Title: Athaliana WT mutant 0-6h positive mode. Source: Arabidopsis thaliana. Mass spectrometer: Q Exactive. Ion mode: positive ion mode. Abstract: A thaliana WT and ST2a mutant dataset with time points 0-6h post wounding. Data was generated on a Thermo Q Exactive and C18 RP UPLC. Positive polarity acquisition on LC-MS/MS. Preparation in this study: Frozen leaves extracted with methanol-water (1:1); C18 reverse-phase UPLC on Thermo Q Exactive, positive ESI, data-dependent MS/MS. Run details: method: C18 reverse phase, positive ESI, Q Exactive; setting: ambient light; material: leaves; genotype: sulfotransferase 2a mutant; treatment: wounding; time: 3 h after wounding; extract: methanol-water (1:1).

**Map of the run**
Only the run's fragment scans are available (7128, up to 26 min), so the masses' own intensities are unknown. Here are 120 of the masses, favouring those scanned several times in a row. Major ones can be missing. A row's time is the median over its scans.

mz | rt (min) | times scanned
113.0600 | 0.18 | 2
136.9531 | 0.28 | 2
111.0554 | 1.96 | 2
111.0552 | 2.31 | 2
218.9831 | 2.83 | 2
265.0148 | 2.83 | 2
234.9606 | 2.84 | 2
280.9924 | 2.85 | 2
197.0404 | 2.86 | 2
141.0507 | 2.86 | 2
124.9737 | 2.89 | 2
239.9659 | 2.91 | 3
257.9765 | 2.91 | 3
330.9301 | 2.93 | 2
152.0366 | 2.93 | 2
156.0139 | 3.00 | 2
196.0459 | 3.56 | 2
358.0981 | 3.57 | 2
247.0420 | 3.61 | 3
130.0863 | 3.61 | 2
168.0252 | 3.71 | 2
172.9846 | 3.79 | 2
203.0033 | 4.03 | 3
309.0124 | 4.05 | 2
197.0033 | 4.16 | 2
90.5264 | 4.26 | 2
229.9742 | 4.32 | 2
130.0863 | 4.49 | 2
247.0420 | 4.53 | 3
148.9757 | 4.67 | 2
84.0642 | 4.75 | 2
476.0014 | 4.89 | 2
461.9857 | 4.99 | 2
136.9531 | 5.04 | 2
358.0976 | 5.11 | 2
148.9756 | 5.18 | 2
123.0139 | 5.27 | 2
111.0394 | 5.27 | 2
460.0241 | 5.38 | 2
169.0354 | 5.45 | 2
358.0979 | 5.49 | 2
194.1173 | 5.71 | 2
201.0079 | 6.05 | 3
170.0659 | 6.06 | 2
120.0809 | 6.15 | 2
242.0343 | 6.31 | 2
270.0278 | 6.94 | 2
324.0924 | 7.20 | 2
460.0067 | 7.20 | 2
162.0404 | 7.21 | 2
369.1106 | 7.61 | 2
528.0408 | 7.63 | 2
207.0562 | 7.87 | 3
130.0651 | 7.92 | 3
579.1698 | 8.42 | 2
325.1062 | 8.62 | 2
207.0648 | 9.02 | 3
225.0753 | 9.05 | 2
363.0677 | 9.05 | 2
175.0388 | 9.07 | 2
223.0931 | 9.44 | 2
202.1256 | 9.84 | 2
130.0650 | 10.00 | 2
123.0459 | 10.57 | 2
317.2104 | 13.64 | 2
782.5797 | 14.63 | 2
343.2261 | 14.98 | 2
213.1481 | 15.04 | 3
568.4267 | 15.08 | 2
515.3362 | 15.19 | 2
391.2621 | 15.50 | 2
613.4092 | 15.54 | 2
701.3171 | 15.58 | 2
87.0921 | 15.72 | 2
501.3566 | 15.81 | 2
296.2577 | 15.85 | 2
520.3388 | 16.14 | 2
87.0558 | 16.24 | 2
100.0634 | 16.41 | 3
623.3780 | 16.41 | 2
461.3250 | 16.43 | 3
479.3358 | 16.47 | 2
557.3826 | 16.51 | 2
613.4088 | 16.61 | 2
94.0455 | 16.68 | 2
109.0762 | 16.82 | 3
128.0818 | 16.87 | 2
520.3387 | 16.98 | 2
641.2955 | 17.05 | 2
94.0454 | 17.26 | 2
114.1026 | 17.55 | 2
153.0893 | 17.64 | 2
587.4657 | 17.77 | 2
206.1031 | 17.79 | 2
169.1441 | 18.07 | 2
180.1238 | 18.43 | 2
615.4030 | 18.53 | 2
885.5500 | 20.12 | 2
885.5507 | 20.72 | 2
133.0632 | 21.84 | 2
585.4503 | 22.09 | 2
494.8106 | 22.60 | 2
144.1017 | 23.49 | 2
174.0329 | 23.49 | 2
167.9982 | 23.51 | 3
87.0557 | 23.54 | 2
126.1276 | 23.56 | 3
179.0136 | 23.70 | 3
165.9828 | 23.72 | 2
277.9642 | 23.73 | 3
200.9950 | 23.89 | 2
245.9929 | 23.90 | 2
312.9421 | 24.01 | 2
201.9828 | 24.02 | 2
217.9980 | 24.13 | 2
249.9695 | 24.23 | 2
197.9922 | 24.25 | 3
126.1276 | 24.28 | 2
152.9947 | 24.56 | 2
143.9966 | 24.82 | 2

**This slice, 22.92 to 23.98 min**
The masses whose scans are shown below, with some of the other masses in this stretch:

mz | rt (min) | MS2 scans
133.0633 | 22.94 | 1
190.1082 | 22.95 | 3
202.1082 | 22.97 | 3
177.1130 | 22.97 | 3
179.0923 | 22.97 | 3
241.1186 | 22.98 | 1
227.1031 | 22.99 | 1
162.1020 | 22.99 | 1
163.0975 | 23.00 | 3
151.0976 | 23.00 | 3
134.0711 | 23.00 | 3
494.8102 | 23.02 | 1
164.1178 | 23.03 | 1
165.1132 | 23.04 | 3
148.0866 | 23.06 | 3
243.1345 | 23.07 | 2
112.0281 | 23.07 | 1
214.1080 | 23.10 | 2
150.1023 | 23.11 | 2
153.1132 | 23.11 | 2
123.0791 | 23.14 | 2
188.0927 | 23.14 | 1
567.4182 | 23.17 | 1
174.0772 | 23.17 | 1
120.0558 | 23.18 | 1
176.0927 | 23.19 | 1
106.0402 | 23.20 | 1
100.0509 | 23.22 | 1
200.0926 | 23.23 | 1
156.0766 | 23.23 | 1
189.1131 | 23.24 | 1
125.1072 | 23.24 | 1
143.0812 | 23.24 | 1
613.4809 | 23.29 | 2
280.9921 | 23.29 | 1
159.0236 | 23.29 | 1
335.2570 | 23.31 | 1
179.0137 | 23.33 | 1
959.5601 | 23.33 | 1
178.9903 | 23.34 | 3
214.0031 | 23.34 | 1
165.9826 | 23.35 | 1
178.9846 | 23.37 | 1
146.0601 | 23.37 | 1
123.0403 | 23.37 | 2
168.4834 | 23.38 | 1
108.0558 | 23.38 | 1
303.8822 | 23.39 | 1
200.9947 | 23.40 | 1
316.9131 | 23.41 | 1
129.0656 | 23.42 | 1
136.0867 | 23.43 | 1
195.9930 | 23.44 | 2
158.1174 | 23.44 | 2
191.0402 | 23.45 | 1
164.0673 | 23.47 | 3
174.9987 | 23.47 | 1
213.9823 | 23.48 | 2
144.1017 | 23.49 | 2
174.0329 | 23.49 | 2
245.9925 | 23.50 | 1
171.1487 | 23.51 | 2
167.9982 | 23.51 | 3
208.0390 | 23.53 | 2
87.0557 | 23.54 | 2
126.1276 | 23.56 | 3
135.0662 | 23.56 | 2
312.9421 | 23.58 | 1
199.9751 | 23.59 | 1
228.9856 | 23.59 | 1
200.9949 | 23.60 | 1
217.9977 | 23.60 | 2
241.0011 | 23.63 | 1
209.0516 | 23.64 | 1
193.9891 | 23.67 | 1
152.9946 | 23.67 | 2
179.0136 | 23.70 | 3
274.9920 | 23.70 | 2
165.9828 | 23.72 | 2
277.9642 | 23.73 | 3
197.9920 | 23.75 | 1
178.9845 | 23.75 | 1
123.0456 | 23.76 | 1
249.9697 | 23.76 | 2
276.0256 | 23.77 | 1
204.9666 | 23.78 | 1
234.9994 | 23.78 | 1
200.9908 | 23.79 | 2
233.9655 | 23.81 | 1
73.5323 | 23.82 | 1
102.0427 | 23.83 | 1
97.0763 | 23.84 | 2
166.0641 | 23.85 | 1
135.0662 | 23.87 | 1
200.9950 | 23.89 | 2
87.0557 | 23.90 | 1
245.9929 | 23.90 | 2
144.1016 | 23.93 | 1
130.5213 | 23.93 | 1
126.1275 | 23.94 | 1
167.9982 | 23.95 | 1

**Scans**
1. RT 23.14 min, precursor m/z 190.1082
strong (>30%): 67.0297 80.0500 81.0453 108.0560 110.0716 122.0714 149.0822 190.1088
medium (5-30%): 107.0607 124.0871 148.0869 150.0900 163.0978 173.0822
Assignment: The ion is C9H12N5+.
Annotated peaks:
  67.0297 = C3H3N2+ (loss of C6H9N3)
  80.0500 = C5H6N+ (loss of C4H6N4)
  81.0453 = C4H5N2+ (loss of C5H7N3)
  107.0607 = C6H7N2+ (loss of C3H5N3)
  108.0560 = C5H6N3+ (loss of C4H6N2)
  110.0716 = C5H8N3+ (loss of C4H4N2)
  122.0714 = C6H8N3+ (loss of C3H4N2)
  124.0871 = C6H10N3+ (loss of C3H2N2)
  148.0869 = C8H10N3+ (loss of CH2N2)
  149.0822 = C7H9N4+ (loss of C2H3N)
  150.0900 = C7H10N4+•
  163.0978 = C8H11N4+ (loss of HCN)
  173.0822 = C9H9N4+ (loss of NH3)
  190.1088 = C9H12N5+ (precursor)

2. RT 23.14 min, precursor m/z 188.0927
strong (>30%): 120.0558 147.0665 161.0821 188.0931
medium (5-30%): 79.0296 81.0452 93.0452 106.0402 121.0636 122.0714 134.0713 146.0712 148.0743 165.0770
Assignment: The ion is C9H10N5+.
Annotated peaks:
  79.0296 = C4H3N2+ (loss of C5H7N3)
  81.0452 = C4H5N2+ (loss of C5H5N3)
  93.0452 = C5H5N2+ (loss of C4H5N3)
  106.0402 = C5H4N3+ (loss of C4H6N2)
  120.0558 = C6H6N3+ (loss of C3H4N2)
  121.0636 = C6H7N3+•
  122.0714 = C6H8N3+ (loss of C3H2N2)
  134.0713 = C7H8N3+ (loss of C2H2N2)
  146.0712 = C8H8N3+ (loss of CH2N2)
  147.0665 = C7H7N4+ (loss of C2H3N)
  148.0743 = C7H8N4+•
  161.0821 = C8H9N4+ (loss of HCN)
  188.0931 = C9H10N5+ (precursor)

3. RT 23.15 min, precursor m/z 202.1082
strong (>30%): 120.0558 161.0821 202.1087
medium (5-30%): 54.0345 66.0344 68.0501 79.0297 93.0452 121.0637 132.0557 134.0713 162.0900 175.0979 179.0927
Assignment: The ion is C10H12N5+.
Annotated peaks:
  54.0345 = C3H4N+ (loss of C7H8N4)
  66.0344 = C4H4N+ (loss of C6H8N4)
  68.0501 = C4H6N+ (loss of C6H6N4)
  79.0297 = C4H3N2+ (loss of C6H9N3)
  93.0452 = C5H5N2+ (loss of C5H7N3)
  120.0558 = C6H6N3+ (loss of C4H6N2)
  121.0637 = C6H7N3+•
  132.0557 = C7H6N3+ (loss of C3H6N2)
  134.0713 = C7H8N3+ (loss of C3H4N2)
  161.0821 = C8H9N4+ (loss of C2H3N)
  175.0979 = C9H11N4+ (loss of HCN)
  202.1087 = C10H12N5+ (precursor)

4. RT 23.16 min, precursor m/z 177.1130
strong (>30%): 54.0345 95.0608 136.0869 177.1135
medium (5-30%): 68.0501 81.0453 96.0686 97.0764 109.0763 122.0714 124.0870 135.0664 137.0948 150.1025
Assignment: The ion is C9H13N4+.
Annotated peaks:
  54.0345 = C3H4N+ (loss of C6H9N3)
  68.0501 = C4H6N+ (loss of C5H7N3)
  81.0453 = C4H5N2+ (loss of C5H8N2)
  95.0608 = C5H7N2+ (loss of C4H6N2)
  97.0764 = C5H9N2+ (loss of C4H4N2)
  109.0763 = C6H9N2+ (loss of C3H4N2)
  122.0714 = C6H8N3+ (loss of C3H5N)
  124.0870 = C6H10N3+ (loss of C3H3N)
  135.0664 = C6H7N4+ (loss of C3H6)
  136.0869 = C7H10N3+ (loss of C2H3N)
  137.0948 = C7H11N3+•
  150.1025 = C8H12N3+ (loss of HCN)
  177.1135 = C9H13N4+ (precursor)

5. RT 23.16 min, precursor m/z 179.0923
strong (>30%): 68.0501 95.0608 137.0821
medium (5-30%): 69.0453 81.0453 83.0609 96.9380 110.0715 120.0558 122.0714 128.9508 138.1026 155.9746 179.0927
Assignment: The ion is C8H11N4O+.
Annotated peaks:
  68.0501 = C4H6N+ (loss of C4H5N3O)
  69.0453 = C3H5N2+ (loss of C5H6N2O)
  81.0453 = C4H5N2+ (loss of C4H6N2O)
  83.0609 = C4H7N2+ (loss of C4H4N2O)
  95.0608 = C5H7N2+ (loss of C3H4N2O)
  110.0715 = C5H8N3+ (loss of C3H3NO)
  120.0558 = C6H6N3+ (loss of C2H5NO)
  122.0714 = C6H8N3+ (loss of C2H3NO)
  137.0821 = C6H9N4+ (loss of C2H2O)
  179.0927 = C8H11N4O+ (precursor)

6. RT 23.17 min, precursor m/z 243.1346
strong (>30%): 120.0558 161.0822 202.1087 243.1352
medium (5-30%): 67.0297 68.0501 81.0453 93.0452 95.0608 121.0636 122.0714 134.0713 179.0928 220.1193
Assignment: The ion is C12H15N6+. Another ion of the same compound would help confirm this.
Annotated peaks:
  67.0297 = C3H3N2+ (loss of C9H12N4)
  68.0501 = C4H6N+ (loss of C8H9N5)
  81.0453 = C4H5N2+ (loss of C8H10N4)
  93.0452 = C5H5N2+ (loss of C7H10N4)
  95.0608 = C5H7N2+ (loss of C7H8N4)
  120.0558 = C6H6N3+ (loss of C6H9N3)
  121.0636 = C6H7N3+•
  122.0714 = C6H8N3+ (loss of C6H7N3)
  134.0713 = C7H8N3+ (loss of C5H7N3)
  161.0822 = C8H9N4+ (loss of C4H6N2)
  202.1087 = C10H12N5+ (loss of C2H3N)
  243.1352 = C12H15N6+ (precursor)

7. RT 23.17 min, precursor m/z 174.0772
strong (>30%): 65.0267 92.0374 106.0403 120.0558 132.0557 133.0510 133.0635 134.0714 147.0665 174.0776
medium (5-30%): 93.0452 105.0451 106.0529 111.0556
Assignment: The ion is C8H8N5+.
Annotated peaks:
  65.0267 = C4H3N+•
  92.0374 = C5H4N2+•
  93.0452 = C5H5N2+ (loss of C3H3N3)
  105.0451 = C6H5N2+ (loss of C2H3N3)
  106.0403 = C5H4N3+ (loss of C3H4N2)
  106.0529 = C6H6N2+•
  120.0558 = C6H6N3+ (loss of C2H2N2)
  132.0557 = C7H6N3+ (loss of CH2N2)
  133.0510 = C6H5N4+ (loss of C2H3N)
  133.0635 = C7H7N3+•
  134.0714 = C7H8N3+ (loss of CN2)
  147.0665 = C7H7N4+ (loss of HCN)
  174.0776 = C8H8N5+ (precursor)

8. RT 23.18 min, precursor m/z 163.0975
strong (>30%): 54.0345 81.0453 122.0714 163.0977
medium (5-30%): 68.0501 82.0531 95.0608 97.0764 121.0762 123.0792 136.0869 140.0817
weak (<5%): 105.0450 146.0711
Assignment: The ion is C8H11N4+.
Annotated peaks:
  54.0345 = C3H4N+ (loss of C5H7N3)
  68.0501 = C4H6N+ (loss of C4H5N3)
  81.0453 = C4H5N2+ (loss of C4H6N2)
  95.0608 = C5H7N2+ (loss of C3H4N2)
  97.0764 = C5H9N2+ (loss of C3H2N2)
  105.0450 = C6H5N2+ (loss of C2H6N2)
  121.0762 = C7H9N2+ (loss of CH2N2)
  122.0714 = C6H8N3+ (loss of C2H3N)
  123.0792 = C6H9N3+•
  136.0869 = C7H10N3+ (loss of HCN)
  146.0711 = C8H8N3+ (loss of NH3)
  163.0977 = C8H11N4+ (precursor)

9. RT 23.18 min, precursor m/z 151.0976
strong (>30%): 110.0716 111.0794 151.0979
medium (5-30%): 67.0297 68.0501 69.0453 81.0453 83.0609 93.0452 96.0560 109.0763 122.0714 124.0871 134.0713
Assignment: The ion is C7H11N4+.
Annotated peaks:
  67.0297 = C3H3N2+ (loss of C4H8N2)
  68.0501 = C4H6N+ (loss of C3H5N3)
  69.0453 = C3H5N2+ (loss of C4H6N2)
  81.0453 = C4H5N2+ (loss of C3H6N2)
  83.0609 = C4H7N2+ (loss of C3H4N2)
  93.0452 = C5H5N2+ (loss of C2H6N2)
  96.0560 = C4H6N3+ (loss of C3H5N)
  109.0763 = C6H9N2+ (loss of CH2N2)
  110.0716 = C5H8N3+ (loss of C2H3N)
  122.0714 = C6H8N3+ (loss of CH3N)
  124.0871 = C6H10N3+ (loss of HCN)
  134.0713 = C7H8N3+ (loss of NH3)
  151.0979 = C7H11N4+ (precursor)

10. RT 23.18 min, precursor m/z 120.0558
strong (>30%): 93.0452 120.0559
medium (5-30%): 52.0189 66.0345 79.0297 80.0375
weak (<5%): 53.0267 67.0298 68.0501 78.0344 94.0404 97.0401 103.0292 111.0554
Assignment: The ion is C6H6N3+.
Annotated peaks:
  52.0189 = C3H2N+ (loss of C3H4N2)
  66.0345 = C4H4N+ (loss of C2H2N2)
  67.0298 = C3H3N2+ (loss of C3H3N)
  79.0297 = C4H3N2+ (loss of C2H3N)
  80.0375 = C4H4N2+•
  93.0452 = C5H5N2+ (loss of HCN)
  120.0559 = C6H6N3+ (precursor)

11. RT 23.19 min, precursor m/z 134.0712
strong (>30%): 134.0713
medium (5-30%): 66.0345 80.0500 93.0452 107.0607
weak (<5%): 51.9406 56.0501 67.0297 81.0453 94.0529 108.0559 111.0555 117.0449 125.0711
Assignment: The ion is C7H8N3+.
Annotated peaks:
  56.0501 = C3H6N+ (loss of C4H2N2)
  66.0345 = C4H4N+ (loss of C3H4N2)
  67.0297 = C3H3N2+ (loss of C4H5N)
  80.0500 = C5H6N+ (loss of C2H2N2)
  81.0453 = C4H5N2+ (loss of C3H3N)
  93.0452 = C5H5N2+ (loss of C2H3N)
  94.0529 = C5H6N2+•
  107.0607 = C6H7N2+ (loss of HCN)
  108.0559 = C5H6N3+ (loss of C2H2)
  117.0449 = C7H5N2+ (loss of NH3)
  134.0713 = C7H8N3+ (precursor)

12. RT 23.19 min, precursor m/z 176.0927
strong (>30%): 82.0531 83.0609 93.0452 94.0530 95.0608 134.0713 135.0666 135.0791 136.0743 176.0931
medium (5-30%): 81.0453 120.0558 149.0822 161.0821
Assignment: The ion is C8H10N5+.
Annotated peaks:
  81.0453 = C4H5N2+ (loss of C4H5N3)
  83.0609 = C4H7N2+ (loss of C4H3N3)
  93.0452 = C5H5N2+ (loss of C3H5N3)
  94.0530 = C5H6N2+•
  95.0608 = C5H7N2+ (loss of C3H3N3)
  120.0558 = C6H6N3+ (loss of C2H4N2)
  134.0713 = C7H8N3+ (loss of CH2N2)
  135.0666 = C6H7N4+ (loss of C2H3N)
  135.0791 = C7H9N3+•
  136.0743 = C6H8N4+•
  149.0822 = C7H9N4+ (loss of HCN)
  176.0931 = C8H10N5+ (precursor)

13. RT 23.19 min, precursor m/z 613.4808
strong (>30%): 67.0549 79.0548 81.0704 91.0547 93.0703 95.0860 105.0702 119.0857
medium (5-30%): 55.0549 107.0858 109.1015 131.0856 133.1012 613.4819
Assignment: C39H65O5+; most likely C39H64O5 as [M+H]+. No structure assigned. Class: Glycerolipids.
Annotated peaks:
  55.0549 = C4H7+
  67.0549 = C5H7+
  79.0548 = C6H7+
  81.0704 = C6H9+
  91.0547 = C7H7+
  93.0703 = C7H9+
  95.0860 = C7H11+
  105.0702 = C8H9+
  107.0858 = C8H11+
  109.1015 = C8H13+
  119.0857 = C9H11+
  131.0856 = C10H11+
  133.1012 = C10H13+
  613.4819 = C39H65O5+ (precursor)

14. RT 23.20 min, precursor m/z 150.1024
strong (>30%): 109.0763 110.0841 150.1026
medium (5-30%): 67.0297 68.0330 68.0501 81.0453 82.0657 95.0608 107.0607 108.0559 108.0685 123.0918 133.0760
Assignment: The ion is C8H12N3+.
Annotated peaks:
  67.0297 = C3H3N2+ (loss of C5H9N)
  68.0501 = C4H6N+ (loss of C4H6N2)
  81.0453 = C4H5N2+ (loss of C4H7N)
  82.0657 = C5H8N+ (loss of C3H4N2)
  95.0608 = C5H7N2+ (loss of C3H5N)
  107.0607 = C6H7N2+ (loss of C2H5N)
  108.0559 = C5H6N3+ (loss of C3H6)
  108.0685 = C6H8N2+•
  109.0763 = C6H9N2+ (loss of C2H3N)
  123.0918 = C7H11N2+ (loss of HCN)
  133.0760 = C8H9N2+ (loss of NH3)
  150.1026 = C8H12N3+ (precursor)

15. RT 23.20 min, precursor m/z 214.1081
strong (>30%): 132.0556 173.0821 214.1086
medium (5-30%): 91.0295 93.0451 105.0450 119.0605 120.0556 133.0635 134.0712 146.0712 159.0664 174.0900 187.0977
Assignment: The ion is C11H12N5+.
Annotated peaks:
  91.0295 = C5H3N2+ (loss of C6H9N3)
  93.0451 = C5H5N2+ (loss of C6H7N3)
  105.0450 = C6H5N2+ (loss of C5H7N3)
  119.0605 = C7H7N2+ (loss of C4H5N3)
  120.0556 = C6H6N3+ (loss of C5H6N2)
  132.0556 = C7H6N3+ (loss of C4H6N2)
  133.0635 = C7H7N3+•
  134.0712 = C7H8N3+ (loss of C4H4N2)
  146.0712 = C8H8N3+ (loss of C3H4N2)
  159.0664 = C8H7N4+ (loss of C3H5N)
  173.0821 = C9H9N4+ (loss of C2H3N)
  174.0900 = C9H10N4+•
  187.0977 = C10H11N4+ (loss of HCN)
  214.1086 = C11H12N5+ (precursor)

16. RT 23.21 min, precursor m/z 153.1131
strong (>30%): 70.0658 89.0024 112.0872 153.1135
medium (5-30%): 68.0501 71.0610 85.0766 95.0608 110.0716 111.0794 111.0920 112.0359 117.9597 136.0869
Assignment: The ion is C7H13N4+.
Annotated peaks:
  68.0501 = C4H6N+ (loss of C3H7N3)
  70.0658 = C4H8N+ (loss of C3H5N3)
  71.0610 = C3H7N2+ (loss of C4H6N2)
  85.0766 = C4H9N2+ (loss of C3H4N2)
  95.0608 = C5H7N2+ (loss of C2H6N2)
  110.0716 = C5H8N3+ (loss of C2H5N)
  111.0920 = C6H11N2+ (loss of CH2N2)
  112.0872 = C5H10N3+ (loss of C2H3N)
  136.0869 = C7H10N3+ (loss of NH3)
  153.1135 = C7H13N4+ (precursor)

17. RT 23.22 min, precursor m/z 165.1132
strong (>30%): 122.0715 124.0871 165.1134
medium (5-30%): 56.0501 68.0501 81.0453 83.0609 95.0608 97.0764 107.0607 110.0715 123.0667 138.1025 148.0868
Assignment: The ion is C8H13N4+.
Annotated peaks:
  56.0501 = C3H6N+ (loss of C5H7N3)
  68.0501 = C4H6N+ (loss of C4H7N3)
  81.0453 = C4H5N2+ (loss of C4H8N2)
  83.0609 = C4H7N2+ (loss of C4H6N2)
  95.0608 = C5H7N2+ (loss of C3H6N2)
  97.0764 = C5H9N2+ (loss of C3H4N2)
  107.0607 = C6H7N2+ (loss of C2H6N2)
  110.0715 = C5H8N3+ (loss of C3H5N)
  122.0715 = C6H8N3+ (loss of C2H5N)
  123.0667 = C5H7N4+ (loss of C3H6)
  124.0871 = C6H10N3+ (loss of C2H3N)
  138.1025 = C7H12N3+ (loss of HCN)
  148.0868 = C8H10N3+ (loss of NH3)
  165.1134 = C8H13N4+ (precursor)

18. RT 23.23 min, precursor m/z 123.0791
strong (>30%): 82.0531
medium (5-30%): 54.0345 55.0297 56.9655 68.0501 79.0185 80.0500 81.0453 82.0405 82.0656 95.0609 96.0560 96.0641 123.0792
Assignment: By mass alone: 96.0560 C4H6N3+, 95.0609 C5H7N2+, 82.0656 C5H8N+, 82.0405 C3H4N3+, 81.0453 C4H5N2+, 80.0500 C5H6N+, 79.0185 C5H3O+, 68.0501 C4H6N+, 55.0297 C2H3N2+, 54.0345 C3H4N+. Formula: undetermined. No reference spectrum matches.

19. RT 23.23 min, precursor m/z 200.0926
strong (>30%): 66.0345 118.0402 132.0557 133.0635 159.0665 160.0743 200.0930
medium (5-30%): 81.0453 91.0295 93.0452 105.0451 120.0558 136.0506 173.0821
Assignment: The ion is C10H10N5+.
Annotated peaks:
  66.0345 = C4H4N+ (loss of C6H6N4)
  81.0453 = C4H5N2+ (loss of C6H5N3)
  91.0295 = C5H3N2+ (loss of C5H7N3)
  93.0452 = C5H5N2+ (loss of C5H5N3)
  105.0451 = C6H5N2+ (loss of C4H5N3)
  118.0402 = C6H4N3+ (loss of C4H6N2)
  120.0558 = C6H6N3+ (loss of C4H4N2)
  132.0557 = C7H6N3+ (loss of C3H4N2)
  133.0635 = C7H7N3+•
  159.0665 = C8H7N4+ (loss of C2H3N)
  160.0743 = C8H8N4+•
  173.0821 = C9H9N4+ (loss of HCN)
  200.0930 = C10H10N5+ (precursor)

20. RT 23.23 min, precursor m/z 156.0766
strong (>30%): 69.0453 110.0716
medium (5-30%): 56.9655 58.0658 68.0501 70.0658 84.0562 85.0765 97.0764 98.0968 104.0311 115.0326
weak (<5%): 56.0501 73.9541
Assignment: C6H10N3O2+; most likely C6H9N3O2 as [M+H]+. No structure assigned.
Annotated peaks:
  56.0501 = C3H6N+ (loss of C3H4N2O2)
  58.0658 = C3H8N+ (loss of C3H2N2O2)
  68.0501 = C4H6N+ (loss of C2H4N2O2)
  69.0453 = C3H5N2+ (loss of C3H5NO2)
  70.0658 = C4H8N+ (loss of C2H2N2O2)
  84.0562 = C3H6N3+ (loss of C3H4O2)
  85.0765 = C4H9N2+ (loss of C2HNO2)
  97.0764 = C5H9N2+ (loss of CHNO2)
  110.0716 = C5H8N3+ (loss of CH2O2)
Chance of each structure for C6H9N3O2 [M+H]+:
  13% histidine, NC(Cc1c[nH]cn1)C(=O)O
  7% 3-(1-Pyrazolyl)-alanine, NC(Cn1cccn1)C(=O)O
  7% 2-(pyrazol-1-ylamino)propanoic acid, CC(Nn1cccn1)C(=O)O
  73% other

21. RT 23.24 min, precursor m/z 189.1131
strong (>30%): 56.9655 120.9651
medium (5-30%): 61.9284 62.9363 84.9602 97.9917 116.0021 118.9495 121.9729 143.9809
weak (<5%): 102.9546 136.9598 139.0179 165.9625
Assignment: The ion is C10H13N4+. A better scan would help confirm this. Much of the strong signal is not assigned to this ion.

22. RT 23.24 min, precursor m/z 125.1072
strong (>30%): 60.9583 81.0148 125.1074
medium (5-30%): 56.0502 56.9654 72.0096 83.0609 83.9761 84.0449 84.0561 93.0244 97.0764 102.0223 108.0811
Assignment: The ion is C7H13N2+.

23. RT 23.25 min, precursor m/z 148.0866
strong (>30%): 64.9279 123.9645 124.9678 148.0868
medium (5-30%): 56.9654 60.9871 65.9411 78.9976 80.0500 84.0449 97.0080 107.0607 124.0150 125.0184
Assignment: The ion is C8H10N3+. A better scan would help confirm this. Much of the strong signal is not assigned to this ion.

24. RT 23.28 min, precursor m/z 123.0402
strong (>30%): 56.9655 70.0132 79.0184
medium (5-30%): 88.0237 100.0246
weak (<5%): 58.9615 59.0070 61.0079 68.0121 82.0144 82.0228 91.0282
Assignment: Reads as magnesium adduct ion (MgC4H7N2O+). A better scan would help confirm this.

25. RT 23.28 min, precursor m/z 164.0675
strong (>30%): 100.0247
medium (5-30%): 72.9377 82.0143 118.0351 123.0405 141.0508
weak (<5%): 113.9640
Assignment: Reads as magnesium adduct ion (MgC6H10N3O+).

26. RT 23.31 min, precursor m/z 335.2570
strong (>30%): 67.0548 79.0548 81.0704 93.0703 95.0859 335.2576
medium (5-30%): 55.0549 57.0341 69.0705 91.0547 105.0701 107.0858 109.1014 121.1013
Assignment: The ion is C21H35O3+.
Annotated peaks:
  55.0549 = C4H7+
  57.0341 = C3H5O+
  67.0548 = C5H7+
  69.0705 = C5H9+
  79.0548 = C6H7+
  81.0704 = C6H9+
  91.0547 = C7H7+
  93.0703 = C7H9+
  95.0859 = C7H11+
  105.0701 = C8H9+
  107.0858 = C8H11+
  109.1014 = C8H13+
  121.1013 = C9H13+
  335.2576 = C21H35O3+ (precursor)

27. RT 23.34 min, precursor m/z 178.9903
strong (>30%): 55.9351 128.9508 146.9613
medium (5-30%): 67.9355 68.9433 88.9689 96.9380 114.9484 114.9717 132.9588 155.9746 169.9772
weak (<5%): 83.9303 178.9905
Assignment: Likely inorganic or metal-containing ion.

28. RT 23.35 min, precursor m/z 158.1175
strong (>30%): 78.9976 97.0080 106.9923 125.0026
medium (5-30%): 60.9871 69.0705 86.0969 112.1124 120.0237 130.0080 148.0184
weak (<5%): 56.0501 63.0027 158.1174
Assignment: Best ion formula, uncertain: C8H16NO2+. Much of the strong signal is not assigned to this ion.

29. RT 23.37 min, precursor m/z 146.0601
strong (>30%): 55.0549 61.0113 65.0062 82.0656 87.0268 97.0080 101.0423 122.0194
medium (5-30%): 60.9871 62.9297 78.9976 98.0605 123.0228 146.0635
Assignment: Best ion formula, uncertain: C9H8NO+. A better scan would help confirm this. Much of the strong signal is not assigned to this ion.

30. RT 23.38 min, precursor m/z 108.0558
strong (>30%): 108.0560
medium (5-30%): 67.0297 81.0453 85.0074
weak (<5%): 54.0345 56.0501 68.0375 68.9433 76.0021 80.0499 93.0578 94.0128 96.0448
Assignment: Best ion formula, uncertain: C5H6N3+.
Annotated peaks:
  54.0345 = C3H4N+ (loss of C2H2N2)
  67.0297 = C3H3N2+ (loss of C2H3N)
  81.0453 = C4H5N2+ (loss of HCN)
  108.0560 = C5H6N3+ (precursor)

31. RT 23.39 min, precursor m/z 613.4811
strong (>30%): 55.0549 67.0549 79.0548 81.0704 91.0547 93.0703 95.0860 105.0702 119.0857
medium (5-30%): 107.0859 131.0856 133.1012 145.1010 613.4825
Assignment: C39H65O5+; most likely C39H64O5 as [M+H]+. No structure assigned.
Annotated peaks:
  55.0549 = C4H7+
  67.0549 = C5H7+
  79.0548 = C6H7+
  81.0704 = C6H9+
  91.0547 = C7H7+
  93.0703 = C7H9+
  95.0860 = C7H11+
  105.0702 = C8H9+
  107.0859 = C8H11+
  119.0857 = C9H11+
  131.0856 = C10H11+
  133.1012 = C10H13+
  145.1010 = C11H13+
  613.4825 = C39H65O5+ (precursor)

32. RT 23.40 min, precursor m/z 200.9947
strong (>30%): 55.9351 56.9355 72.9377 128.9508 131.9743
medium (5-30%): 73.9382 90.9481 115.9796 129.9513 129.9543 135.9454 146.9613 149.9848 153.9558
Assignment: Likely inorganic or metal-containing ion.

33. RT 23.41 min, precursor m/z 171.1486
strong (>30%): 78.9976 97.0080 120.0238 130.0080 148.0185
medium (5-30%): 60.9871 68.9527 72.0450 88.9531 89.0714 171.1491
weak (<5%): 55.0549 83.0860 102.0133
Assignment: The ion is C9H19N2O+. A better scan would help confirm this. Much of the strong signal is not assigned to this ion.

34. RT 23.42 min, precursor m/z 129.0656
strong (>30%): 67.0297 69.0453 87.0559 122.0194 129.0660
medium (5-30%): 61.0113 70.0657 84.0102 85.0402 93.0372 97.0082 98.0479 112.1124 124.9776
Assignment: C5H9N2O2+; most likely C5H8N2O2 as [M+H]+. No structure assigned.
Annotated peaks:
  67.0297 = C3H3N2+ (loss of C2H6O2)
  69.0453 = C3H5N2+ (loss of C2H4O2)
  70.0657 = C4H8N+ (loss of CHNO2)
  85.0402 = C3H5N2O+ (loss of C2H4O)
  87.0559 = C3H7N2O+ (loss of C2H2O)
  129.0660 = C5H9N2O2+ (precursor)

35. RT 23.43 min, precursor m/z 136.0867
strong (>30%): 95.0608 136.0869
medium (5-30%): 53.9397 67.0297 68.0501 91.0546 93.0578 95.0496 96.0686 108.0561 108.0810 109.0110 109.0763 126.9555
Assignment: The ion is C7H10N3+.
Annotated peaks:
  67.0297 = C3H3N2+ (loss of C4H7N)
  68.0501 = C4H6N+ (loss of C3H4N2)
  93.0578 = C6H7N+•
  95.0608 = C5H7N2+ (loss of C2H3N)
  108.0561 = C5H6N3+ (loss of C2H4)
  109.0763 = C6H9N2+ (loss of HCN)
  136.0869 = C7H10N3+ (precursor)

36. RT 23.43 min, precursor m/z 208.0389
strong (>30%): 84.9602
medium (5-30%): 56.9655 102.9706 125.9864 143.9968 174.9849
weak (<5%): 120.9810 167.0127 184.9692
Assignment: Likely inorganic or metal-containing ion.

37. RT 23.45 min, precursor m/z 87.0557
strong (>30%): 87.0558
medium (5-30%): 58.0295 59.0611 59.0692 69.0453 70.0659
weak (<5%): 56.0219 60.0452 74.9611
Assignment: Mass differences fit H2O to 69.0453, HCN to 60.0452, CO to 59.0611. By mass alone: 69.0453 C3H5N2+, 60.0452 C2H6NO+, 59.0611 C2H7N2+, 58.0295 C2H4NO+. Formula: undetermined. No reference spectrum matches.

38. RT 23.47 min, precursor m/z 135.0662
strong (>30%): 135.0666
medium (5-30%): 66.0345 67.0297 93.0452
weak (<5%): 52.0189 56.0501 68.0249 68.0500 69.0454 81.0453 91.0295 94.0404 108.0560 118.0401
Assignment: C6H7N4+; most likely C6H6N4 as [M+H]+. No structure assigned.
Annotated peaks:
  52.0189 = C3H2N+ (loss of C3H5N3)
  66.0345 = C4H4N+ (loss of C2H3N3)
  67.0297 = C3H3N2+ (loss of C3H4N2)
  68.0500 = C4H6N+ (loss of C2HN3)
  69.0454 = C3H5N2+ (loss of C3H2N2)
  81.0453 = C4H5N2+ (loss of C2H2N2)
  91.0295 = C5H3N2+ (loss of CH4N2)
  93.0452 = C5H5N2+ (loss of CH2N2)
  94.0404 = C4H4N3+ (loss of C2H3N)
  108.0560 = C5H6N3+ (loss of HCN)
  118.0401 = C6H4N3+ (loss of NH3)
  135.0666 = C6H7N4+ (precursor)
Chance of each structure for C6H6N4 [M+H]+:
  13% (4-methylpyrimidin-2-yl)cyanamide, Cc1ccnc(NC#N)n1
  4% 2,5-dimethylimidazo[4,5-d]imidazole, CC1=NC2=NC(C)=NC2=N1
  83% other

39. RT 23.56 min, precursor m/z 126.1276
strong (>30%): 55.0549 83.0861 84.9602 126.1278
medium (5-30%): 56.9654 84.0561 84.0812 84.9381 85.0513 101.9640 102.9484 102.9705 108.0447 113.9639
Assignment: The ion is C8H16N+.
Annotated peaks:
  55.0549 = C4H7+ (loss of C4H9N)
  83.0861 = C6H11+ (loss of C2H5N)
  84.0812 = C5H10N+ (loss of C3H6)
  126.1278 = C8H16N+ (precursor)

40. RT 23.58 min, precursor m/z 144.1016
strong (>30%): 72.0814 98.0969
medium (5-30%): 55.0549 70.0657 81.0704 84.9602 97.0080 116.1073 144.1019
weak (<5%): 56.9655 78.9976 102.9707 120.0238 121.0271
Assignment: The ion is C7H14NO2+.
Annotated peaks:
  55.0549 = C4H7+ (loss of C3H7NO2)
  70.0657 = C4H8N+ (loss of C3H6O2)
  72.0814 = C4H10N+ (loss of C3H4O2)
  81.0704 = C6H9+ (loss of CH5NO2)
  98.0969 = C6H12N+ (loss of CH2O2)
  116.1073 = C6H14NO+ (loss of CO)
  144.1019 = C7H14NO2+ (precursor)

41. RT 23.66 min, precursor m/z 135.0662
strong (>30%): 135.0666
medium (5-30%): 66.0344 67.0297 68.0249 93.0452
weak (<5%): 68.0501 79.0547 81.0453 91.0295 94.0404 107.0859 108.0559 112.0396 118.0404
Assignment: C6H7N4+; most likely C6H6N4 as [M+H]+. No structure assigned.
Annotated peaks:
  66.0344 = C4H4N+ (loss of C2H3N3)
  67.0297 = C3H3N2+ (loss of C3H4N2)
  68.0501 = C4H6N+ (loss of C2HN3)
  81.0453 = C4H5N2+ (loss of C2H2N2)
  91.0295 = C5H3N2+ (loss of CH4N2)
  93.0452 = C5H5N2+ (loss of CH2N2)
  94.0404 = C4H4N3+ (loss of C2H3N)
  108.0559 = C5H6N3+ (loss of HCN)
  118.0404 = C6H4N3+ (loss of NH3)
  135.0666 = C6H7N4+ (precursor)
Chance of each structure for C6H6N4 [M+H]+:
  13% (4-methylpyrimidin-2-yl)cyanamide, Cc1ccnc(NC#N)n1
  4% 2,5-dimethylimidazo[4,5-d]imidazole, CC1=NC2=NC(C)=NC2=N1
  83% other

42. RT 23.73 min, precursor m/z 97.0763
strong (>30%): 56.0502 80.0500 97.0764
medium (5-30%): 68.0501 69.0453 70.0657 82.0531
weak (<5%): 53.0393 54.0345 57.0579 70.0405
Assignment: The ion is C5H9N2+.
Annotated peaks:
  56.0502 = C3H6N+ (loss of C2H3N)
  68.0501 = C4H6N+ (loss of CH3N)
  69.0453 = C3H5N2+ (loss of C2H4)
  70.0657 = C4H8N+ (loss of HCN)
  80.0500 = C5H6N+ (loss of NH3)
  97.0764 = C5H9N2+ (precursor)

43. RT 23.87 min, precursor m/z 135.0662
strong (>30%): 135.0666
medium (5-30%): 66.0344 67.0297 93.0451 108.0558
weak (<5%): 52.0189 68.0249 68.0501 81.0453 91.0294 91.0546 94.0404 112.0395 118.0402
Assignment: C6H7N4+; most likely C6H6N4 as [M+H]+. No structure assigned.
Annotated peaks:
  52.0189 = C3H2N+ (loss of C3H5N3)
  66.0344 = C4H4N+ (loss of C2H3N3)
  67.0297 = C3H3N2+ (loss of C3H4N2)
  68.0501 = C4H6N+ (loss of C2HN3)
  81.0453 = C4H5N2+ (loss of C2H2N2)
  91.0294 = C5H3N2+ (loss of CH4N2)
  93.0451 = C5H5N2+ (loss of CH2N2)
  94.0404 = C4H4N3+ (loss of C2H3N)
  108.0558 = C5H6N3+ (loss of HCN)
  118.0402 = C6H4N3+ (loss of NH3)
  135.0666 = C6H7N4+ (precursor)
Chance of each structure for C6H6N4 [M+H]+:
  13% (4-methylpyrimidin-2-yl)cyanamide, Cc1ccnc(NC#N)n1
  4% 2,5-dimethylimidazo[4,5-d]imidazole, CC1=NC2=NC(C)=NC2=N1
  83% other

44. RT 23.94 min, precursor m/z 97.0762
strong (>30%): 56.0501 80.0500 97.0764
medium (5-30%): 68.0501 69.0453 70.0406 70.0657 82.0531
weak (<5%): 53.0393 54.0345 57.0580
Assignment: The ion is C5H9N2+.
Annotated peaks:
  53.0393 = C4H5+ (loss of CH4N2)
  54.0345 = C3H4N+ (loss of C2H5N)
  56.0501 = C3H6N+ (loss of C2H3N)
  68.0501 = C4H6N+ (loss of CH3N)
  69.0453 = C3H5N2+ (loss of C2H4)
  70.0657 = C4H8N+ (loss of HCN)
  80.0500 = C5H6N+ (loss of NH3)
  97.0764 = C5H9N2+ (precursor)

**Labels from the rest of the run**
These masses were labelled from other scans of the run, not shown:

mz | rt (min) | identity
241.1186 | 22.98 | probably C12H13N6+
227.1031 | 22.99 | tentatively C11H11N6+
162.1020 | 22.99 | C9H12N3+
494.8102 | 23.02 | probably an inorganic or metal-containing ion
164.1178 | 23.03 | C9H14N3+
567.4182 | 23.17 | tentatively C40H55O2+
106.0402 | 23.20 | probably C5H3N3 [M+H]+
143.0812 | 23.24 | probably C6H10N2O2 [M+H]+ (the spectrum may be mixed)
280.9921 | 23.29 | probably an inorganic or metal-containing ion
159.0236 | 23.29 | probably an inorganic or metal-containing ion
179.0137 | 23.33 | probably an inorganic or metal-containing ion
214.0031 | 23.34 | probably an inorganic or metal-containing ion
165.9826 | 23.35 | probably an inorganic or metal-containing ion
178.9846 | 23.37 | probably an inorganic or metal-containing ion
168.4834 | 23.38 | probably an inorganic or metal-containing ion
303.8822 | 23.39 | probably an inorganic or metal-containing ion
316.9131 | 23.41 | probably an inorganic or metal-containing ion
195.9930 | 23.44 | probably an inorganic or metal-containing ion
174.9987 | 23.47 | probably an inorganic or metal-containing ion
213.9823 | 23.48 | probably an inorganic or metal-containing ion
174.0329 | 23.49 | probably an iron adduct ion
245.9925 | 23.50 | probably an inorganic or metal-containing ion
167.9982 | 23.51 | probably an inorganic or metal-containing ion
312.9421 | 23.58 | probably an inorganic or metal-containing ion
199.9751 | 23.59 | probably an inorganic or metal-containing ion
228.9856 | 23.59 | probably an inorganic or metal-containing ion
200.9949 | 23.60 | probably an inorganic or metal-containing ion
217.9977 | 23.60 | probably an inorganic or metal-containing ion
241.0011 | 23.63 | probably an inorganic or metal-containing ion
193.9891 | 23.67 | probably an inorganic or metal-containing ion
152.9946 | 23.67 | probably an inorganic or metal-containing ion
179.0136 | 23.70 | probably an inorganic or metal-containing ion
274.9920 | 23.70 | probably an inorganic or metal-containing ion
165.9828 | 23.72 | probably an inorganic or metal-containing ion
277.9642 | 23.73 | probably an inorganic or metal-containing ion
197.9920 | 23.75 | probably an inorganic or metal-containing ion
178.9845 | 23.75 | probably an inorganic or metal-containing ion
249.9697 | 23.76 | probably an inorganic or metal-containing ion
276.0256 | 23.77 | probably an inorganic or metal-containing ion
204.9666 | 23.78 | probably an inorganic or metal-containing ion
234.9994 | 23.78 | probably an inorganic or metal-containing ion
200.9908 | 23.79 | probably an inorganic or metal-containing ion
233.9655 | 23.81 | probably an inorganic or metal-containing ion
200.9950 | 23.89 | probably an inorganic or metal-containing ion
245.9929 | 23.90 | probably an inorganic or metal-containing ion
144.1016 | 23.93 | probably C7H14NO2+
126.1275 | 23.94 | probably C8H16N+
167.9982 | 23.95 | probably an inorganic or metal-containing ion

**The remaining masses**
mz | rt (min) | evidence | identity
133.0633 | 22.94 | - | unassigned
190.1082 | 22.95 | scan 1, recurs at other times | C9H12N5+ (perhaps background, or a peak's tail)
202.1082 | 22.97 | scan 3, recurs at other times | C10H12N5+ (perhaps background, or a peak's tail)
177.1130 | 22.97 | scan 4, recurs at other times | C9H13N4+ (perhaps background, or a peak's tail)
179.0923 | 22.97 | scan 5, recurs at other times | C8H11N4O+ (perhaps background, or a peak's tail)
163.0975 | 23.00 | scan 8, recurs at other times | C8H11N4+ (perhaps background, or a peak's tail)
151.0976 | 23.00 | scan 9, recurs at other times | C7H11N4+ (perhaps background, or a peak's tail)
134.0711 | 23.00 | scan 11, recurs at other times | C7H8N3+ (perhaps background, or a peak's tail)
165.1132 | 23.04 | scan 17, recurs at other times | C8H13N4+ (perhaps background, or a peak's tail)
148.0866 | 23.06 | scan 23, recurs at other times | probably C8H10N3+ (the spectrum may be mixed) (perhaps background, or a peak's tail)
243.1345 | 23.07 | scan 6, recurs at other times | probably C12H15N6+ (perhaps background, or a peak's tail)
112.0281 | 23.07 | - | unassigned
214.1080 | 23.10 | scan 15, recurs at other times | C11H12N5+ (perhaps background, or a peak's tail)
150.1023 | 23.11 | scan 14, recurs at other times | C8H12N3+ (perhaps background, or a peak's tail)
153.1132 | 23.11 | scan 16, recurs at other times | C7H13N4+ (perhaps background, or a peak's tail)
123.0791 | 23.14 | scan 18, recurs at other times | unassigned (perhaps background, or a peak's tail)
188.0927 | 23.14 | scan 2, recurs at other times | C9H10N5+ (perhaps background, or a peak's tail)
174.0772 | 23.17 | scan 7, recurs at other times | C8H8N5+ (perhaps background, or a peak's tail)
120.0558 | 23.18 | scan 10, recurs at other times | C6H6N3+ (perhaps background, or a peak's tail)
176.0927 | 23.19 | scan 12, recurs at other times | C8H10N5+ (perhaps background, or a peak's tail)
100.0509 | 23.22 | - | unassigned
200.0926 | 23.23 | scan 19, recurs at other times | C10H10N5+ (perhaps background, or a peak's tail)
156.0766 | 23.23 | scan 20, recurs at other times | probably C6H9N3O2 [M+H]+ (perhaps background, or a peak's tail)
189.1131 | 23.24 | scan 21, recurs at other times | probably C10H13N4+ (the spectrum may be mixed) (perhaps background, or a peak's tail)
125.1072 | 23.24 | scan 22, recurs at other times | probably C7H13N2+ (perhaps background, or a peak's tail)
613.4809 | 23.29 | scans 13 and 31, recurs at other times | probably C39H64O5 [M+H]+ (perhaps background, or a peak's tail)
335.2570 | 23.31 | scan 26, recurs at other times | C21H35O3+ (perhaps background, or a peak's tail)
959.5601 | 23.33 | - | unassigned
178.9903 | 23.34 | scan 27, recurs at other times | probably an inorganic or metal-containing ion (perhaps background, or a peak's tail)
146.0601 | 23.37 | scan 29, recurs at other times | tentatively C9H8NO+ (the spectrum may be mixed) (perhaps background, or a peak's tail)
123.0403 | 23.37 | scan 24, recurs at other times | probably a magnesium adduct ion (perhaps background, or a peak's tail)
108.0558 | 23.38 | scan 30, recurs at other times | tentatively C5H6N3+ (perhaps background, or a peak's tail)
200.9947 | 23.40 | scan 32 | probably an inorganic or metal-containing ion
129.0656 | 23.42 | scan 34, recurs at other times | probably C5H8N2O2 [M+H]+ (perhaps background, or a peak's tail)
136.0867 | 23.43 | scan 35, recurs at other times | C7H10N3+ (perhaps background, or a peak's tail)
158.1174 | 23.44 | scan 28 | tentatively C8H16NO2+ (the spectrum may be mixed)
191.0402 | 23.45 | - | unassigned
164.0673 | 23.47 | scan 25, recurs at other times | probably a magnesium adduct ion (perhaps background, or a peak's tail)
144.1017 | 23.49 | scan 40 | C7H14NO2+
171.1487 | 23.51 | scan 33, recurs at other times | probably C9H19N2O+ (the spectrum may be mixed) (perhaps background, or a peak's tail)
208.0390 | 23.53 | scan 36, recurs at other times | probably an inorganic or metal-containing ion (perhaps background, or a peak's tail)
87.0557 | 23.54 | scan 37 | unassigned
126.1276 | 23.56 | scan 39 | C8H16N+
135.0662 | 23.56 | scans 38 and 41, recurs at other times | probably C6H6N4 [M+H]+ (perhaps background, or a peak's tail)
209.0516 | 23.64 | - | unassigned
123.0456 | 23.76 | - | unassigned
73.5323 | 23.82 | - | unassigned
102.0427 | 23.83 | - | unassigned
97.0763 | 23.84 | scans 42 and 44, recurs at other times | C5H9N2+ (perhaps background, or a peak's tail)
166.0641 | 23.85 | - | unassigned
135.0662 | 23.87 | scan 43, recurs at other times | probably C6H6N4 [M+H]+ (perhaps background, or a peak's tail)
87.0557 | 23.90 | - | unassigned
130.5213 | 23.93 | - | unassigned